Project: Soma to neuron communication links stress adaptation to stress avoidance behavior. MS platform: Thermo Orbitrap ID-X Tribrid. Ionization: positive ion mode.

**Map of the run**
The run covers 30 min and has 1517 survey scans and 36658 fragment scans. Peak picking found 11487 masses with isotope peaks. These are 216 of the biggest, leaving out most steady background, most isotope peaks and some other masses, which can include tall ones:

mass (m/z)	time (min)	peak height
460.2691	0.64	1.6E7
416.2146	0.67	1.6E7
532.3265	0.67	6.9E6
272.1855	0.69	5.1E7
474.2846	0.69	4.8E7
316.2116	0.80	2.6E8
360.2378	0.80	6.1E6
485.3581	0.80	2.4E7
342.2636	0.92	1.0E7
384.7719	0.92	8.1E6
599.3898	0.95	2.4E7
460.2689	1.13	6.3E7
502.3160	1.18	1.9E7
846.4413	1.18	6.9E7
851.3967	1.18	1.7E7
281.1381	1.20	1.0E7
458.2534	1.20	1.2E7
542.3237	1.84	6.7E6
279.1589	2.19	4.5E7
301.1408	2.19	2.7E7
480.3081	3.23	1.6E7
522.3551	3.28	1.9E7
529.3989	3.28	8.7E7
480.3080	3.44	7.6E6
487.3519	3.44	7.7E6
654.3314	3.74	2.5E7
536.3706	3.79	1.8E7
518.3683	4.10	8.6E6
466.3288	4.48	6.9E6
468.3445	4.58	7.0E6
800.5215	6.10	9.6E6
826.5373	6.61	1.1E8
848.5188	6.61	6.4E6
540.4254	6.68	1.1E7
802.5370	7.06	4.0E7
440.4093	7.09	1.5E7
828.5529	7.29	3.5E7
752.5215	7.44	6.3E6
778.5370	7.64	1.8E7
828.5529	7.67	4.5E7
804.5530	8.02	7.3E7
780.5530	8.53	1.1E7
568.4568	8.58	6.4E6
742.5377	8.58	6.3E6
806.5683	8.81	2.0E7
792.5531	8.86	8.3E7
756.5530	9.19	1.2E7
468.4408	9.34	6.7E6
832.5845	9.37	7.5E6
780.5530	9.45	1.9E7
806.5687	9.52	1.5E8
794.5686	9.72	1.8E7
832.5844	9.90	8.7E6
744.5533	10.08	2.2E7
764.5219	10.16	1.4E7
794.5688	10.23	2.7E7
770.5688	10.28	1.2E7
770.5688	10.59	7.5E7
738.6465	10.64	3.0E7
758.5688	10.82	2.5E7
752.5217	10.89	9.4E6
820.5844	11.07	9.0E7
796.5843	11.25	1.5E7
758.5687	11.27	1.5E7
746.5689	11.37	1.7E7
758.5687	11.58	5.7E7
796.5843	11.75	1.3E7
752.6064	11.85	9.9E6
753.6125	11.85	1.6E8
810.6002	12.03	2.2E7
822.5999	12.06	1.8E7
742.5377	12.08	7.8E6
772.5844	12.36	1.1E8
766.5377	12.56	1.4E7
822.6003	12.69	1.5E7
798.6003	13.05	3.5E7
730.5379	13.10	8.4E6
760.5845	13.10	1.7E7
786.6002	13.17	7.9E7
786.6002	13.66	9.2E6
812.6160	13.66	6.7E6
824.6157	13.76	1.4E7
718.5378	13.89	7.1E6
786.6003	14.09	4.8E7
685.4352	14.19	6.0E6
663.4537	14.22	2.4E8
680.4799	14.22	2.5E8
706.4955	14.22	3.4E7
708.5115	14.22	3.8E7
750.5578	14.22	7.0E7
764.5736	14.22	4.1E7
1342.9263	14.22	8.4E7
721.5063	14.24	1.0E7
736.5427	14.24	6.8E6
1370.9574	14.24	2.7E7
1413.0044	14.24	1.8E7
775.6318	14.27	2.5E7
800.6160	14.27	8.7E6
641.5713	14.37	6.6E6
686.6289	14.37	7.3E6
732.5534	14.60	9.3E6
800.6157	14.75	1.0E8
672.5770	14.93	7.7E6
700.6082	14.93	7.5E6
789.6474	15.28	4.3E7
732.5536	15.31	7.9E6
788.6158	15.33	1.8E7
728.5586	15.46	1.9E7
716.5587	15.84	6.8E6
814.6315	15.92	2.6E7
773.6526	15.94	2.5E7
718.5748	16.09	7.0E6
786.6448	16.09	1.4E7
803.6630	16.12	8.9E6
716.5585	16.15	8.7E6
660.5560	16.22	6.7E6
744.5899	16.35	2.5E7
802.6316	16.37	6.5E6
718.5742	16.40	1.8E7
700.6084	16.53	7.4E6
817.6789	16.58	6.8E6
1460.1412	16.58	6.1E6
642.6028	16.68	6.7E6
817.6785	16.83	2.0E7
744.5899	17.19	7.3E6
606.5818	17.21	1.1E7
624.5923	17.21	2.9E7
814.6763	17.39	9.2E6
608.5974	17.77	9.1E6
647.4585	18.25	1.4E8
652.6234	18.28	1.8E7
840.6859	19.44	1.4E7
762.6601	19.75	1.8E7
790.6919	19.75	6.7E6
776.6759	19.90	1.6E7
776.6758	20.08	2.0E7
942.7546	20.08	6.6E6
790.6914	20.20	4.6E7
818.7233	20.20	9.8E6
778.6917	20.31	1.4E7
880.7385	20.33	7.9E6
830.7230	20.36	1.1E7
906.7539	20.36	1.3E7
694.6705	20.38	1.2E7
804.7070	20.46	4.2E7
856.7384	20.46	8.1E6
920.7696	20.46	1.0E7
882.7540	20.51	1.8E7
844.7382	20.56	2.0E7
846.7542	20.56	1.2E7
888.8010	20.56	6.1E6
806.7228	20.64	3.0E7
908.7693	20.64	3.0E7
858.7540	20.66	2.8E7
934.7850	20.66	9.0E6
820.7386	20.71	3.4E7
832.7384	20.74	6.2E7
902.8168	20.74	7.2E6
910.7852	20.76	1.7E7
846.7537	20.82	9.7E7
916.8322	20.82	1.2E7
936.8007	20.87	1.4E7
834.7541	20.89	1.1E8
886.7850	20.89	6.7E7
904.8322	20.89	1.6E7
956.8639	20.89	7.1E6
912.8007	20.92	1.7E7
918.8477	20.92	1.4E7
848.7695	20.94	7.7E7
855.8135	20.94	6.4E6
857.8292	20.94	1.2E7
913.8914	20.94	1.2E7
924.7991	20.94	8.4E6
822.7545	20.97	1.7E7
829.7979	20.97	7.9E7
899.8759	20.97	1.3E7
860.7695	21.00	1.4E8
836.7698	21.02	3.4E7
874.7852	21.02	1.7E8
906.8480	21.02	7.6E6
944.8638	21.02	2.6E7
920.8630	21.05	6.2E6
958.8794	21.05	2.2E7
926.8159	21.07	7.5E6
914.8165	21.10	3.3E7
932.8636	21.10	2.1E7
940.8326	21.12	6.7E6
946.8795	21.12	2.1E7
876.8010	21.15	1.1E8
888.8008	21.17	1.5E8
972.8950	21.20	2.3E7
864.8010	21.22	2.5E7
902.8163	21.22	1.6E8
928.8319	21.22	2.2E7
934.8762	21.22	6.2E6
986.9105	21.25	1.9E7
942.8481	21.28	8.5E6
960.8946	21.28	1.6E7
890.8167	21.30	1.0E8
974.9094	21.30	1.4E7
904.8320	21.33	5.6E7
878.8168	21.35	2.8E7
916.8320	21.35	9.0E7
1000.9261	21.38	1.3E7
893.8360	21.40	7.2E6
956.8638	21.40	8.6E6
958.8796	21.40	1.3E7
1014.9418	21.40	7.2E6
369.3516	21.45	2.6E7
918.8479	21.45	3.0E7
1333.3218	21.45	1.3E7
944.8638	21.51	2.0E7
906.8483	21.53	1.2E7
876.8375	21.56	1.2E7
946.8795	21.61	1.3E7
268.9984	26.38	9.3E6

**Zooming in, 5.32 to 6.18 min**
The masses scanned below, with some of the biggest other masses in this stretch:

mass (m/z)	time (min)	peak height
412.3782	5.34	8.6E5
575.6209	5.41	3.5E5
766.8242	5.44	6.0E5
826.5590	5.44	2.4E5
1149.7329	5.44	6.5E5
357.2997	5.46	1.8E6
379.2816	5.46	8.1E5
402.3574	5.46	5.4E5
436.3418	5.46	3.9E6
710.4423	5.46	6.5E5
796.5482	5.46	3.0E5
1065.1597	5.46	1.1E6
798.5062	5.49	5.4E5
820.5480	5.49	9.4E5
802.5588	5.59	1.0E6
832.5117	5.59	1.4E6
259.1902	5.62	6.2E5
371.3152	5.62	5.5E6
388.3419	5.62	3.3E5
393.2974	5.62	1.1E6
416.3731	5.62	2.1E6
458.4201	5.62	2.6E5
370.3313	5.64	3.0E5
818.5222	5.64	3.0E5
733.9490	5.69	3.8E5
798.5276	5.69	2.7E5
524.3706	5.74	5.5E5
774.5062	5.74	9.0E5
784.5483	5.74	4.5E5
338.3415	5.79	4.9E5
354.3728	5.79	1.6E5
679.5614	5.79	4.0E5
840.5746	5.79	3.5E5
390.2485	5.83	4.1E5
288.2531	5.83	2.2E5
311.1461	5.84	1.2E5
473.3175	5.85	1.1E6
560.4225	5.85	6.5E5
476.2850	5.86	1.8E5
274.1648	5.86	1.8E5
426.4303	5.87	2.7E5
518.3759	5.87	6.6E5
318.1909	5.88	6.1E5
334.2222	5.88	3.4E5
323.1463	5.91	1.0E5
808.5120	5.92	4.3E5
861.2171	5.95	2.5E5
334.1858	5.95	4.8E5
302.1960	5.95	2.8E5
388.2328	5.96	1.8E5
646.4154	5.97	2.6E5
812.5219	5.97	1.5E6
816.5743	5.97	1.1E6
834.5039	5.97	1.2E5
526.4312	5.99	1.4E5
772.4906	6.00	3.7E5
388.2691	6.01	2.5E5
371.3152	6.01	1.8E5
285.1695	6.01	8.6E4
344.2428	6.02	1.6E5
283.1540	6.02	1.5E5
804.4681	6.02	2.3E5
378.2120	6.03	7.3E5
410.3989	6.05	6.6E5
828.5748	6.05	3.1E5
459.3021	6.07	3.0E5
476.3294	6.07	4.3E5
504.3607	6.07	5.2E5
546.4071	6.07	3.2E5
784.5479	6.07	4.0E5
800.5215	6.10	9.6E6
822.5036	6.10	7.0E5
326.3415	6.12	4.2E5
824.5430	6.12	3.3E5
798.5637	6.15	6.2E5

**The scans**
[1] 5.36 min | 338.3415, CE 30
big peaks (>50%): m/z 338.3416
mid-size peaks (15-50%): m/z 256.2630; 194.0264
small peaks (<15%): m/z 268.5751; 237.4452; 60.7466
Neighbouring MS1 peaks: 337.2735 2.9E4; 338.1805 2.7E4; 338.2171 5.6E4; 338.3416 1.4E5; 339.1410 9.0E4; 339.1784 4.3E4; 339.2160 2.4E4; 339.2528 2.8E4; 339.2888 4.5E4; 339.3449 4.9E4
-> Composition C22H44NO+; not identified further. A better scan would help confirm this. The spectrum may be mixed.

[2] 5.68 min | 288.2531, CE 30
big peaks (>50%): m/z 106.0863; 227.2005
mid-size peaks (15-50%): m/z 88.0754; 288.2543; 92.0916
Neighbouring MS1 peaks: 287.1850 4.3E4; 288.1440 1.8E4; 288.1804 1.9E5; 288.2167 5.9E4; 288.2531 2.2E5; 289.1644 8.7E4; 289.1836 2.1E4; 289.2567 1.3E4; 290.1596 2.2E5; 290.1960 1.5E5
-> Lauryl diethanolamide, CCCCCCCCCCCC(=O)N(CCO)CCO or a close isomer (C16H33NO3, [M+H]+). Likely class: Fatty Acyls.
Peak formulas, by exact mass: 88.0754 = C4H10NO+ | 106.0863 = C4H12NO2+ (loss of C12H22O) | 227.2005 = C14H27O2+ (loss of C2H7NO) | 288.2543 = precursor
Chance of each structure for C16H33NO3 [M+H]+: Lauryl diethanolamide, CCCCCCCCCCCC(=O)N(CCO)CCO, p=16% | none of these, p=84%

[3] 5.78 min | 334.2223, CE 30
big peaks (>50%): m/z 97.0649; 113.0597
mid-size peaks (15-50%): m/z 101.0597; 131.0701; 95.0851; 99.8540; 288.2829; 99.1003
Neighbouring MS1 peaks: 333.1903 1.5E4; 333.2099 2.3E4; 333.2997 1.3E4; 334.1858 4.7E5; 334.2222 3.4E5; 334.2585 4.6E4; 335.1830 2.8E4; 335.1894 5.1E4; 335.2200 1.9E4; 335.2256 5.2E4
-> Composition C16H32NO6+; not identified further.
Peak formulas, by exact mass: 95.0851 = C7H11+ | 97.0649 = C6H9O+ | 101.0597 = C5H9O2+ | 113.0597 = C6H9O2+ | 131.0701 = C6H11O3+

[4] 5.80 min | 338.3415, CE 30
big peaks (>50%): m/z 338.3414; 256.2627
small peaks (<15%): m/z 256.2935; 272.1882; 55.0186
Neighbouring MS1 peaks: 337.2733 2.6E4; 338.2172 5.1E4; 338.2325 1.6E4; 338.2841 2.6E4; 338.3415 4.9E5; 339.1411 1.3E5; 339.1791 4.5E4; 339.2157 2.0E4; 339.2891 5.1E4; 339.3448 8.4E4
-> Composition C22H44NO+; not identified further.
Peak formulas, by exact mass: 55.0186 = C3H3O+ | 256.2627 = C16H34NO+ (loss of C6H10) | 338.3414 = precursor
Chance of each structure for C22H43NO [M+H]+: N-cyclohexylhexadecanamide, CCCCCCCCCCCCCCCC(=O)NC1CCCCC1, p=18% | none of these, p=82%

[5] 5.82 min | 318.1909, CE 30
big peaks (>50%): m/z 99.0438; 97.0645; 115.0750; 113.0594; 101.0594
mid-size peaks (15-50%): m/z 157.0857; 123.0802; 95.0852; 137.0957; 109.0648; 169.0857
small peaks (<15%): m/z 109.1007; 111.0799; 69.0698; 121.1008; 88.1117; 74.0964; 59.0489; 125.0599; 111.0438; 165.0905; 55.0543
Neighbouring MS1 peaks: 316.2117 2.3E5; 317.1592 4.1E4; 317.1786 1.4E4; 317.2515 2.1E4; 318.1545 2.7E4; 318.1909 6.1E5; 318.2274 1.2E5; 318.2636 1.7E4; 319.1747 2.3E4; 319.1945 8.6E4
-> Composition C15H28NO6+; not identified further.
Peak formulas, by exact mass: 55.0543 = C4H7+ | 59.0489 = C3H7O+ | 69.0698 = C5H9+ | 95.0852 = C7H11+ | 97.0645 = C6H9O+ | 99.0438 = C5H7O2+ | 101.0594 = C5H9O2+ | 109.0648 = C7H9O+ | 109.1007 = C8H13+ | 111.0438 = C6H7O2+ | 111.0799 = C7H11O+ | 113.0594 = C6H9O2+ | 115.0750 = C6H11O2+ | 121.1008 = C9H13+ (loss of C6H15NO6) | 123.0802 = C8H11O+ (loss of C7H17NO5) | 125.0599 = C7H9O2+ (loss of C8H19NO4) | 137.0957 = C9H13O+ (loss of C6H15NO5) | 157.0857 = C8H13O3+ (loss of C7H15NO3) | 165.0905 = C10H13O2+ | 169.0857 = C9H13O3+ (loss of C6H15NO3)

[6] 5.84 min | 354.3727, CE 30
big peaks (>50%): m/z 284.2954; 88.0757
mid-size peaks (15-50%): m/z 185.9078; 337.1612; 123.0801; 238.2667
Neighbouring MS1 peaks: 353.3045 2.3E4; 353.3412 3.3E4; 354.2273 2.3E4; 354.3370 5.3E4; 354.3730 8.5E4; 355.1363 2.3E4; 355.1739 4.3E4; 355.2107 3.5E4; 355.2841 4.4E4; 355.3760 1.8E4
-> C23H48NO+; most likely C23H47NO as [M+H]+. No structure assigned. The spectrum may be mixed.

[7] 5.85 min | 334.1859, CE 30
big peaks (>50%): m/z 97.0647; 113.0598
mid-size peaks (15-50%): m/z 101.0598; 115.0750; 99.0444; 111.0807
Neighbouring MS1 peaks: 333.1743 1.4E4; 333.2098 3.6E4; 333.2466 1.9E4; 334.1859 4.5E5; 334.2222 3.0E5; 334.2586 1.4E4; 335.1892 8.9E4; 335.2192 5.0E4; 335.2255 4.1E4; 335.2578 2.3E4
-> Composition C15H28NO7+; not identified further.
Peak formulas, by exact mass: 97.0647 = C6H9O+ | 99.0444 = C5H7O2+ | 101.0598 = C5H9O2+ | 111.0807 = C7H11O+ | 113.0598 = C6H9O2+ | 115.0750 = C6H11O2+

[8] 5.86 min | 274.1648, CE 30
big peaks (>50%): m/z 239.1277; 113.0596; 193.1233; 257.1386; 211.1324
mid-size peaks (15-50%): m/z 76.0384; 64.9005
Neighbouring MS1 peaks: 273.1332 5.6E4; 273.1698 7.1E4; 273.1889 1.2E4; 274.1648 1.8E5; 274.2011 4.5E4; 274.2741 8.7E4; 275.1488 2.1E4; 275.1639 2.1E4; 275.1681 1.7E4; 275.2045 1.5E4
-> Composition C13H24NO5+; not identified further.
Peak formulas, by exact mass: 113.0596 = C6H9O2+ (loss of C7H15NO3) | 211.1324 = C12H19O3+ (loss of CH5NO2) | 239.1277 = C13H19O4+ (loss of H2O + NH3) | 257.1386 = C13H21O5+ (loss of NH3)

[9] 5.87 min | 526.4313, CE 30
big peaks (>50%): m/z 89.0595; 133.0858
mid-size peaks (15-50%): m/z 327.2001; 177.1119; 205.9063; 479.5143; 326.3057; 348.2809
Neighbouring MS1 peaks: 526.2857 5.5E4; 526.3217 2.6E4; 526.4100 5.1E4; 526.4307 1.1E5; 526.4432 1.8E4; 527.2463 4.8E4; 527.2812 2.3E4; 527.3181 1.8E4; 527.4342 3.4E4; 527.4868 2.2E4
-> C27H60NO8+; most likely C27H56O8 as [M+NH4]+. No structure assigned.
Peak formulas, by exact mass: 327.2001 = C14H31O8+ (loss of C13H29N)
Chance of each structure for C27H56O8 [M+NH4]+: CCCCCCCCCCCCCOCCOCCOCCOCCOCCOCCOCCO, p=19% | CCCCCCCCCCCC(C)OCCOCCOCCOCCOCCOCCOCCO (in silico), p=10% | none of these, p=71%

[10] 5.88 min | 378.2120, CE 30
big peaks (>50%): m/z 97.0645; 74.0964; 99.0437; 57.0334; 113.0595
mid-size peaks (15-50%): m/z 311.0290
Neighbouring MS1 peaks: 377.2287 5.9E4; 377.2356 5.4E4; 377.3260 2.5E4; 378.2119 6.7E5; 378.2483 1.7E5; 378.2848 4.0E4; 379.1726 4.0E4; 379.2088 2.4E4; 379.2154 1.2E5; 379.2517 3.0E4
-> Ion formula probably C17H32NO8+.
Peak formulas, by exact mass: 57.0334 = C3H5O+ | 74.0964 = C4H12N+ | 97.0645 = C6H9O+ | 99.0437 = C5H7O2+ | 113.0595 = C6H9O2+

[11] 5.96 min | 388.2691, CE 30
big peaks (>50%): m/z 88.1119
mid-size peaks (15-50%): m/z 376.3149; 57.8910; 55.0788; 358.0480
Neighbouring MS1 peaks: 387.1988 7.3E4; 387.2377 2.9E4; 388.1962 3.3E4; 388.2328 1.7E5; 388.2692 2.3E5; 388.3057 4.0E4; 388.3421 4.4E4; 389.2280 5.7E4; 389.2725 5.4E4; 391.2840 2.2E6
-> Ion formula probably C20H38NO6+. A better scan would help confirm this. The spectrum may be mixed.
Peak formulas, by exact mass: 88.1119 = C5H14N+

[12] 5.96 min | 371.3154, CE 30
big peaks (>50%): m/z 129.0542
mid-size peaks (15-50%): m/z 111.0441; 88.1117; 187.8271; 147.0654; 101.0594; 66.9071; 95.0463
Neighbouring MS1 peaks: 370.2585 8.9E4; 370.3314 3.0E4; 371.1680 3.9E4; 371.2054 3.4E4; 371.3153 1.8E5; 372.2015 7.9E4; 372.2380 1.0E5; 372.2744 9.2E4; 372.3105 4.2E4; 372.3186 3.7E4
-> Likely Di(2-ethylhexyl) adipate, CCCCC(CC)COC(=O)CCCCC(=O)OCC(CC)CCCC (C22H42O4, [M+H]+). Likely class: Fatty Acyls.
Peak formulas, by exact mass: 101.0594 = C5H9O2+ | 111.0441 = C6H7O2+ | 129.0542 = C6H9O3+ | 147.0654 = C6H11O4+
Chance of each structure for C22H42O4 [M+H]+: Di(2-ethylhexyl) adipate, CCCCC(CC)COC(=O)CCCCC(=O)OCC(CC)CCCC, p=72% | Dioctyl adipate, CCCCCCCCOC(=O)CCCCC(=O)OCCCCCCCC, p=7% | none of these, p=21%

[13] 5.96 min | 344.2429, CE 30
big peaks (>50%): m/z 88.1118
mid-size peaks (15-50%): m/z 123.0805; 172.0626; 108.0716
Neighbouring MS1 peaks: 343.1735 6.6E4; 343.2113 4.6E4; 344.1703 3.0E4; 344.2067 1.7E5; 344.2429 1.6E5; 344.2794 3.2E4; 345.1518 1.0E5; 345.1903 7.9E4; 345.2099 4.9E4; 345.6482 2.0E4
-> Ion formula probably C18H34NO5+. A better scan would help confirm this. The spectrum may be mixed.
Peak formulas, by exact mass: 88.1118 = C5H14N+ | 123.0805 = C8H11O+

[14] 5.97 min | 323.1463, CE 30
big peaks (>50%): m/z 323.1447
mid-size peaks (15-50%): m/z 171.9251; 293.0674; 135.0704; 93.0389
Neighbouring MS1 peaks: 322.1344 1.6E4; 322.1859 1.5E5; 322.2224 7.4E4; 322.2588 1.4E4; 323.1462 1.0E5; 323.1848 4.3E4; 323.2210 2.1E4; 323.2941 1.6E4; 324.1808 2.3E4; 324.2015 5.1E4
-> Ion formula probably C15H24NaO6+. This ion alone may not settle the call. Some main peaks are unassigned, so the spectrum may be mixed.

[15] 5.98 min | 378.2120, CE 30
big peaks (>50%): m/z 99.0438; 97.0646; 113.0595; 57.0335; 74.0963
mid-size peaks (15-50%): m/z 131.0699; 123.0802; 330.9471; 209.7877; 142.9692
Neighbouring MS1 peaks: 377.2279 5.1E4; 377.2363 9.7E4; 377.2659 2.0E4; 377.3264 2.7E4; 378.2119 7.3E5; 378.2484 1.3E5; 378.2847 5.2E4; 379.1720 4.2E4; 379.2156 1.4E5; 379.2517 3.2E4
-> Ion formula probably C17H32NO8+. A better scan would help confirm this.
Peak formulas, by exact mass: 57.0335 = C3H5O+ | 97.0646 = C6H9O+ | 99.0438 = C5H7O2+ | 113.0595 = C6H9O2+ | 123.0802 = C8H11O+ | 131.0699 = C6H11O3+

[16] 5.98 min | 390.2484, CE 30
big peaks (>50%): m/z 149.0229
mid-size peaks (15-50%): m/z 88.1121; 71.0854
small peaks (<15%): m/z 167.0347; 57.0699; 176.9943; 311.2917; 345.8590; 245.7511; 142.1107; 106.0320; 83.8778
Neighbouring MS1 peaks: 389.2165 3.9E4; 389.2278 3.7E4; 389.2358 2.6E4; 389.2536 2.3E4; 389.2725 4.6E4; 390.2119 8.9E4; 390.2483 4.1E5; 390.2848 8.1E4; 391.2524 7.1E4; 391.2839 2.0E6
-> Ion formula probably C19H36NO7+. This ion alone may not settle the call.
Peak formulas, by exact mass: 57.0699 = C4H9+ | 71.0854 = C5H11+ | 88.1121 = C5H14N+ | 149.0229 = C8H5O3+

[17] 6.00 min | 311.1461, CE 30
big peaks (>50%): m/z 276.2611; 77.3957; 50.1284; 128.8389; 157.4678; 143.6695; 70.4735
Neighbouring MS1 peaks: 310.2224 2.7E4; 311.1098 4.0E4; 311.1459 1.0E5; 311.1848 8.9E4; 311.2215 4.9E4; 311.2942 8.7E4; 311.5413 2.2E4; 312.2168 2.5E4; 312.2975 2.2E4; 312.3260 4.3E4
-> Ion formula probably C14H24NaO6+. This ion alone may not settle the call. Some main peaks are unassigned, so the spectrum may be mixed. The spectrum may be mixed.

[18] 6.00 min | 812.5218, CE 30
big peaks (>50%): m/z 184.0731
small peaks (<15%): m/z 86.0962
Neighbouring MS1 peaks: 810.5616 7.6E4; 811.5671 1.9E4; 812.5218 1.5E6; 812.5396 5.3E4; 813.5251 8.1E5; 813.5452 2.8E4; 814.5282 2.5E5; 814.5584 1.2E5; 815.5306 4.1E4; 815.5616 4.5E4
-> Ion formula probably C47H75NO8P+.
Peak formulas, by exact mass: 184.0731 = C5H15NO4P+

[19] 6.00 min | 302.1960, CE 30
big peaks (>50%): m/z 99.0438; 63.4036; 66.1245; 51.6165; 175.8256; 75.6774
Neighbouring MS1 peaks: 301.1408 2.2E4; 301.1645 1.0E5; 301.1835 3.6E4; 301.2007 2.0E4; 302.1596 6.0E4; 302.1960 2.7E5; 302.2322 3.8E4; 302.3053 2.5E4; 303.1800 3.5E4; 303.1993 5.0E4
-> Composition C15H28NO5+; not identified further. A better scan would help confirm this. Some main peaks are unassigned, so the spectrum may be mixed.

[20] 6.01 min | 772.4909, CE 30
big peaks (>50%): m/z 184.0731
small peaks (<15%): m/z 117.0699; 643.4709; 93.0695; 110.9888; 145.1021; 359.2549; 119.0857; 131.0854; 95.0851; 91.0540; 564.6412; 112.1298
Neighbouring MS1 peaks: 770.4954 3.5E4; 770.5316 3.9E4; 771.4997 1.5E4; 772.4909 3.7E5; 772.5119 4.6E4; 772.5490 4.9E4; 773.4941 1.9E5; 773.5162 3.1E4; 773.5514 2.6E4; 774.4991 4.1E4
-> Ion formula probably C42H72NNaO8P+. This ion alone may not settle the call.
Peak formulas, by exact mass: 91.0540 = C7H7+ | 93.0695 = C7H9+ | 95.0851 = C7H11+ | 117.0699 = C9H9+ | 119.0857 = C9H11+ | 131.0854 = C10H11+ | 359.2549 = C21H36NaO3+

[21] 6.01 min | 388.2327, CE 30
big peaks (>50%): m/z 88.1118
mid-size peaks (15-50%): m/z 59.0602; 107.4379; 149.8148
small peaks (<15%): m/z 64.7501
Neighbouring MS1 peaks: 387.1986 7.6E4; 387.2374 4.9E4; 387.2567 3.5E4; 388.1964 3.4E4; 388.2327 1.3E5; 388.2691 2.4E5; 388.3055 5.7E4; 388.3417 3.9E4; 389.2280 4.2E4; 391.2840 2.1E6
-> Ion formula probably C19H34NO7+. A better scan would help confirm this. The spectrum may be mixed.
Peak formulas, by exact mass: 88.1118 = C5H14N+

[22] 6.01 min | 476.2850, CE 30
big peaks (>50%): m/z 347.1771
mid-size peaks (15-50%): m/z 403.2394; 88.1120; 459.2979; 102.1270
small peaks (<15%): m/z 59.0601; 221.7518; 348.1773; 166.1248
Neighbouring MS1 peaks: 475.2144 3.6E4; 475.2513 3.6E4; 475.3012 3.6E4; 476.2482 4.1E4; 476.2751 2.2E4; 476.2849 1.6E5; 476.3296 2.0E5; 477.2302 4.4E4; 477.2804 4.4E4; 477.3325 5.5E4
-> Small ions: 88.1120 C5H14N+, 59.0601 C2H7N2+. The spectrum may be mixed.

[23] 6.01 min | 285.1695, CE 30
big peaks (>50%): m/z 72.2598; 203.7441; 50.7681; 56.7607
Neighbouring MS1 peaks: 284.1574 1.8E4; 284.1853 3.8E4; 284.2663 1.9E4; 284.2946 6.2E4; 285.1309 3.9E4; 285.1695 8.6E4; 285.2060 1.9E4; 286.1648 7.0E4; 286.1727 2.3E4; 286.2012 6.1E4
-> Composition C15H25O5+; not identified further. This ion alone may not settle the call. Some main peaks are unassigned, so the spectrum may be mixed.

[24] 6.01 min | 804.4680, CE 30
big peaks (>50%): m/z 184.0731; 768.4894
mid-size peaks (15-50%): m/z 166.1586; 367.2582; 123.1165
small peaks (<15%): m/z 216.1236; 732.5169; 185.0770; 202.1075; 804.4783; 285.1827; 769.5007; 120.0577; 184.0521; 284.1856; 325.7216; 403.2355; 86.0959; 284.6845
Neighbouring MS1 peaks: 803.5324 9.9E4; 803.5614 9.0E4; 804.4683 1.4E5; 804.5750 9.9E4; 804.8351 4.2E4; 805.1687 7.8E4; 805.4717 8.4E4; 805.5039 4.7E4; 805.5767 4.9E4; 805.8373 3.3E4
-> Neutral losses: HCl to 768.4894. Small ions: 166.1586 C11H20N+, 123.1165 C9H15+. The spectrum may be mixed.

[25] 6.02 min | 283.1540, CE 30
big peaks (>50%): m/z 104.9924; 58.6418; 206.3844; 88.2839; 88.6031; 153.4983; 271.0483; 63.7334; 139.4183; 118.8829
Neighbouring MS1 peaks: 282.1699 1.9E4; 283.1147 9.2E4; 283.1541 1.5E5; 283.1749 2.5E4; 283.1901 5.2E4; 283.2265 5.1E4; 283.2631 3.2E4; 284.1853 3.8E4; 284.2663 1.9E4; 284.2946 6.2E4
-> Ion formula probably C15H23O5+. This ion alone may not settle the call. Some main peaks are unassigned, so the spectrum may be mixed. The spectrum may be mixed.

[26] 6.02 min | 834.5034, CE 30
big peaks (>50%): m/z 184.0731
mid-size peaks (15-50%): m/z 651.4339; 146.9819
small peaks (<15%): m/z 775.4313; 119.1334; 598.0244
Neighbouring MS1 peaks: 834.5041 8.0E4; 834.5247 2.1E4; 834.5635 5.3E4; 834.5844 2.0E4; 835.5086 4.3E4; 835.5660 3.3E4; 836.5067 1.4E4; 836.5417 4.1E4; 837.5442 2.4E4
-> Composition C47H74NNaO8P+; not identified further. Likely class: Glycerophospholipids. A better scan would help confirm this. The spectrum may be mixed.
Peak formulas, by exact mass: 146.9819 = C2H5NaO4P+ | 651.4339 = C35H65NaO7P+ (loss of C12H9NO) | 775.4313 = C44H65NaO8P+ (loss of C3H9N)

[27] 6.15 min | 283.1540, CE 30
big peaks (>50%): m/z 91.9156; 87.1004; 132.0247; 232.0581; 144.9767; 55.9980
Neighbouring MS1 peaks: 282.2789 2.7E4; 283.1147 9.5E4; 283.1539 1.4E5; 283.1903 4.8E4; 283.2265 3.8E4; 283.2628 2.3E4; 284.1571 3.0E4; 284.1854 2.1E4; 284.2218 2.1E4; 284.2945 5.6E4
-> Ion formula probably C15H23O5+. This ion alone may not settle the call. Some main peaks are unassigned, so the spectrum may be mixed. The spectrum may be mixed.

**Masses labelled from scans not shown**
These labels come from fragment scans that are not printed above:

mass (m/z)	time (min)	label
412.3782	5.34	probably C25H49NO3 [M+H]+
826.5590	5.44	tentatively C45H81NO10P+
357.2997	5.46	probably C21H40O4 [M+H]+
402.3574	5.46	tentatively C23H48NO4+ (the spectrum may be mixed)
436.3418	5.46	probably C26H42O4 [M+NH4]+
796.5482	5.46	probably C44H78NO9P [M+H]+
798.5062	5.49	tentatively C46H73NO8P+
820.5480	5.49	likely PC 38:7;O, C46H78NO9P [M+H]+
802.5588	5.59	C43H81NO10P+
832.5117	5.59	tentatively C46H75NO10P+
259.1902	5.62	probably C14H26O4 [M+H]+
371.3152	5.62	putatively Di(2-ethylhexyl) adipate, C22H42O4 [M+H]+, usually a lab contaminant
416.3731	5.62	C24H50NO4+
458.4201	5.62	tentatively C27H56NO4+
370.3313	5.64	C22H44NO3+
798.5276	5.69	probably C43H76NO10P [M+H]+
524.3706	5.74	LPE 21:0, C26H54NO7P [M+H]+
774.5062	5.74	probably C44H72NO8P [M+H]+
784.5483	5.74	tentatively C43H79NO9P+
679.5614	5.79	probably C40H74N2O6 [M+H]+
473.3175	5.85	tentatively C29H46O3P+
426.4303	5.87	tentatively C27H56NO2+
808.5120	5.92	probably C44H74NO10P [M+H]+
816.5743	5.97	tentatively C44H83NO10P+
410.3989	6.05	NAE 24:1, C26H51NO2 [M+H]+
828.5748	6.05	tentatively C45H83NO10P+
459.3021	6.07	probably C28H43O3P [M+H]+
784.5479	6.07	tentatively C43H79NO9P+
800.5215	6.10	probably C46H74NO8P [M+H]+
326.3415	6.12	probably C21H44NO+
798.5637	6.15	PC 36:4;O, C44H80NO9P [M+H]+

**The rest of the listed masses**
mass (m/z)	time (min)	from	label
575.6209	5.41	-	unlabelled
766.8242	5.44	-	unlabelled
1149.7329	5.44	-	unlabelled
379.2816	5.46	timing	probably [M+Na]+ of the molecule that gives 357.2997 (C21H40O4)
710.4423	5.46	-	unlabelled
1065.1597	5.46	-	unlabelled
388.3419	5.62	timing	probably [M+NH4]+ of the molecule that gives 371.3152 (putatively Di(2-ethylhexyl) adipate), usually a lab contaminant
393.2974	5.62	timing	probably [M+Na]+ of the molecule that gives 371.3152 (putatively Di(2-ethylhexyl) adipate), usually a lab contaminant
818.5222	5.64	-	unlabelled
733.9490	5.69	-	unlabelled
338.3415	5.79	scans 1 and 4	probably C22H44NO+ (the spectrum may be mixed)
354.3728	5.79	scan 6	probably C23H47NO [M+H]+ (the spectrum may be mixed)
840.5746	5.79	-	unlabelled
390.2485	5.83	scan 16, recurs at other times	tentatively C19H36NO7+ (perhaps background, or a peak's tail)
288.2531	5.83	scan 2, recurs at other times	Lauryl diethanolamide or an isomer, C16H33NO3 [M+H]+, usually a lab contaminant (perhaps background, or a peak's tail)
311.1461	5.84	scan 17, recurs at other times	tentatively C14H24NaO6+ (the spectrum may be mixed) (perhaps background, or a peak's tail)
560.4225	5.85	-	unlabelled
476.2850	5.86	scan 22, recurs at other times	unlabelled (perhaps background, or a peak's tail)
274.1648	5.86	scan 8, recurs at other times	C13H24NO5+ (perhaps background, or a peak's tail)
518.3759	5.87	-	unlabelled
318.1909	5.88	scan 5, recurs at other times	C15H28NO6+ (perhaps background, or a peak's tail)
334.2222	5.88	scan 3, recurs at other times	C16H32NO6+ (perhaps background, or a peak's tail)
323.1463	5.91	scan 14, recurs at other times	tentatively C15H24NaO6+ (the spectrum may be mixed) (perhaps background, or a peak's tail)
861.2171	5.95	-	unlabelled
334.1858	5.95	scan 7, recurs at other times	C15H28NO7+ (perhaps background, or a peak's tail)
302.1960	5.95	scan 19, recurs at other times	probably C15H28NO5+ (the spectrum may be mixed) (perhaps background, or a peak's tail)
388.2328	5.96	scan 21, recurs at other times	tentatively C19H34NO7+ (the spectrum may be mixed) (perhaps background, or a peak's tail)
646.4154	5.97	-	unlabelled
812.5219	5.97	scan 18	tentatively C47H75NO8P+
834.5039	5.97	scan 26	probably C47H74NNaO8P+ (the spectrum may be mixed)
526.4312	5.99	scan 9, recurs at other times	probably C27H56O8 [M+NH4]+ (perhaps background, or a peak's tail)
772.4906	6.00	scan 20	tentatively C42H72NNaO8P+
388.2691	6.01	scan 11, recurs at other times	tentatively C20H38NO6+ (the spectrum may be mixed) (perhaps background, or a peak's tail)
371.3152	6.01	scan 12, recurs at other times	likely Di(2-ethylhexyl) adipate, C22H42O4 [M+H]+, usually a lab contaminant (perhaps background, or a peak's tail)
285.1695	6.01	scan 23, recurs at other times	probably C15H25O5+ (the spectrum may be mixed) (perhaps background, or a peak's tail)
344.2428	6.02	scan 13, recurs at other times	tentatively C18H34NO5+ (the spectrum may be mixed) (perhaps background, or a peak's tail)
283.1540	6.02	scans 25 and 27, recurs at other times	tentatively C15H23O5+ (the spectrum may be mixed) (perhaps background, or a peak's tail)
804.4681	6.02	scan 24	unlabelled
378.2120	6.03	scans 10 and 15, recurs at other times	tentatively C17H32NO8+ (perhaps background, or a peak's tail)
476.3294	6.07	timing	probably [M+NH4]+ of the molecule that gives 459.3021 (C28H43O3P)
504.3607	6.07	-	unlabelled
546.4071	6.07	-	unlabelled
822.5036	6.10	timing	probably [M+Na]+ of the molecule that gives 800.5215 (C46H74NO8P)
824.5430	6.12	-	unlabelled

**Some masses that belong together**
- At 5.46 min, 2 masses probably come from one molecule, C21H40O4: 357.2997 [M+H]+ and 379.2816 [M+Na]+.
- At 5.62 min, 3 masses probably come from one molecule, putatively Di(2-ethylhexyl) adipate (C22H42O4), usually a lab contaminant: 371.3152 [M+H]+, 393.2974 [M+Na]+ and 388.3419 [M+NH4]+.
- At 6.07 min, 2 masses probably come from one molecule, C28H43O3P: 459.3021 [M+H]+ and 476.3294 [M+NH4]+.
- At 6.10 min, 2 masses probably come from one molecule, C46H74NO8P: 800.5215 [M+H]+ and 822.5036 [M+Na]+.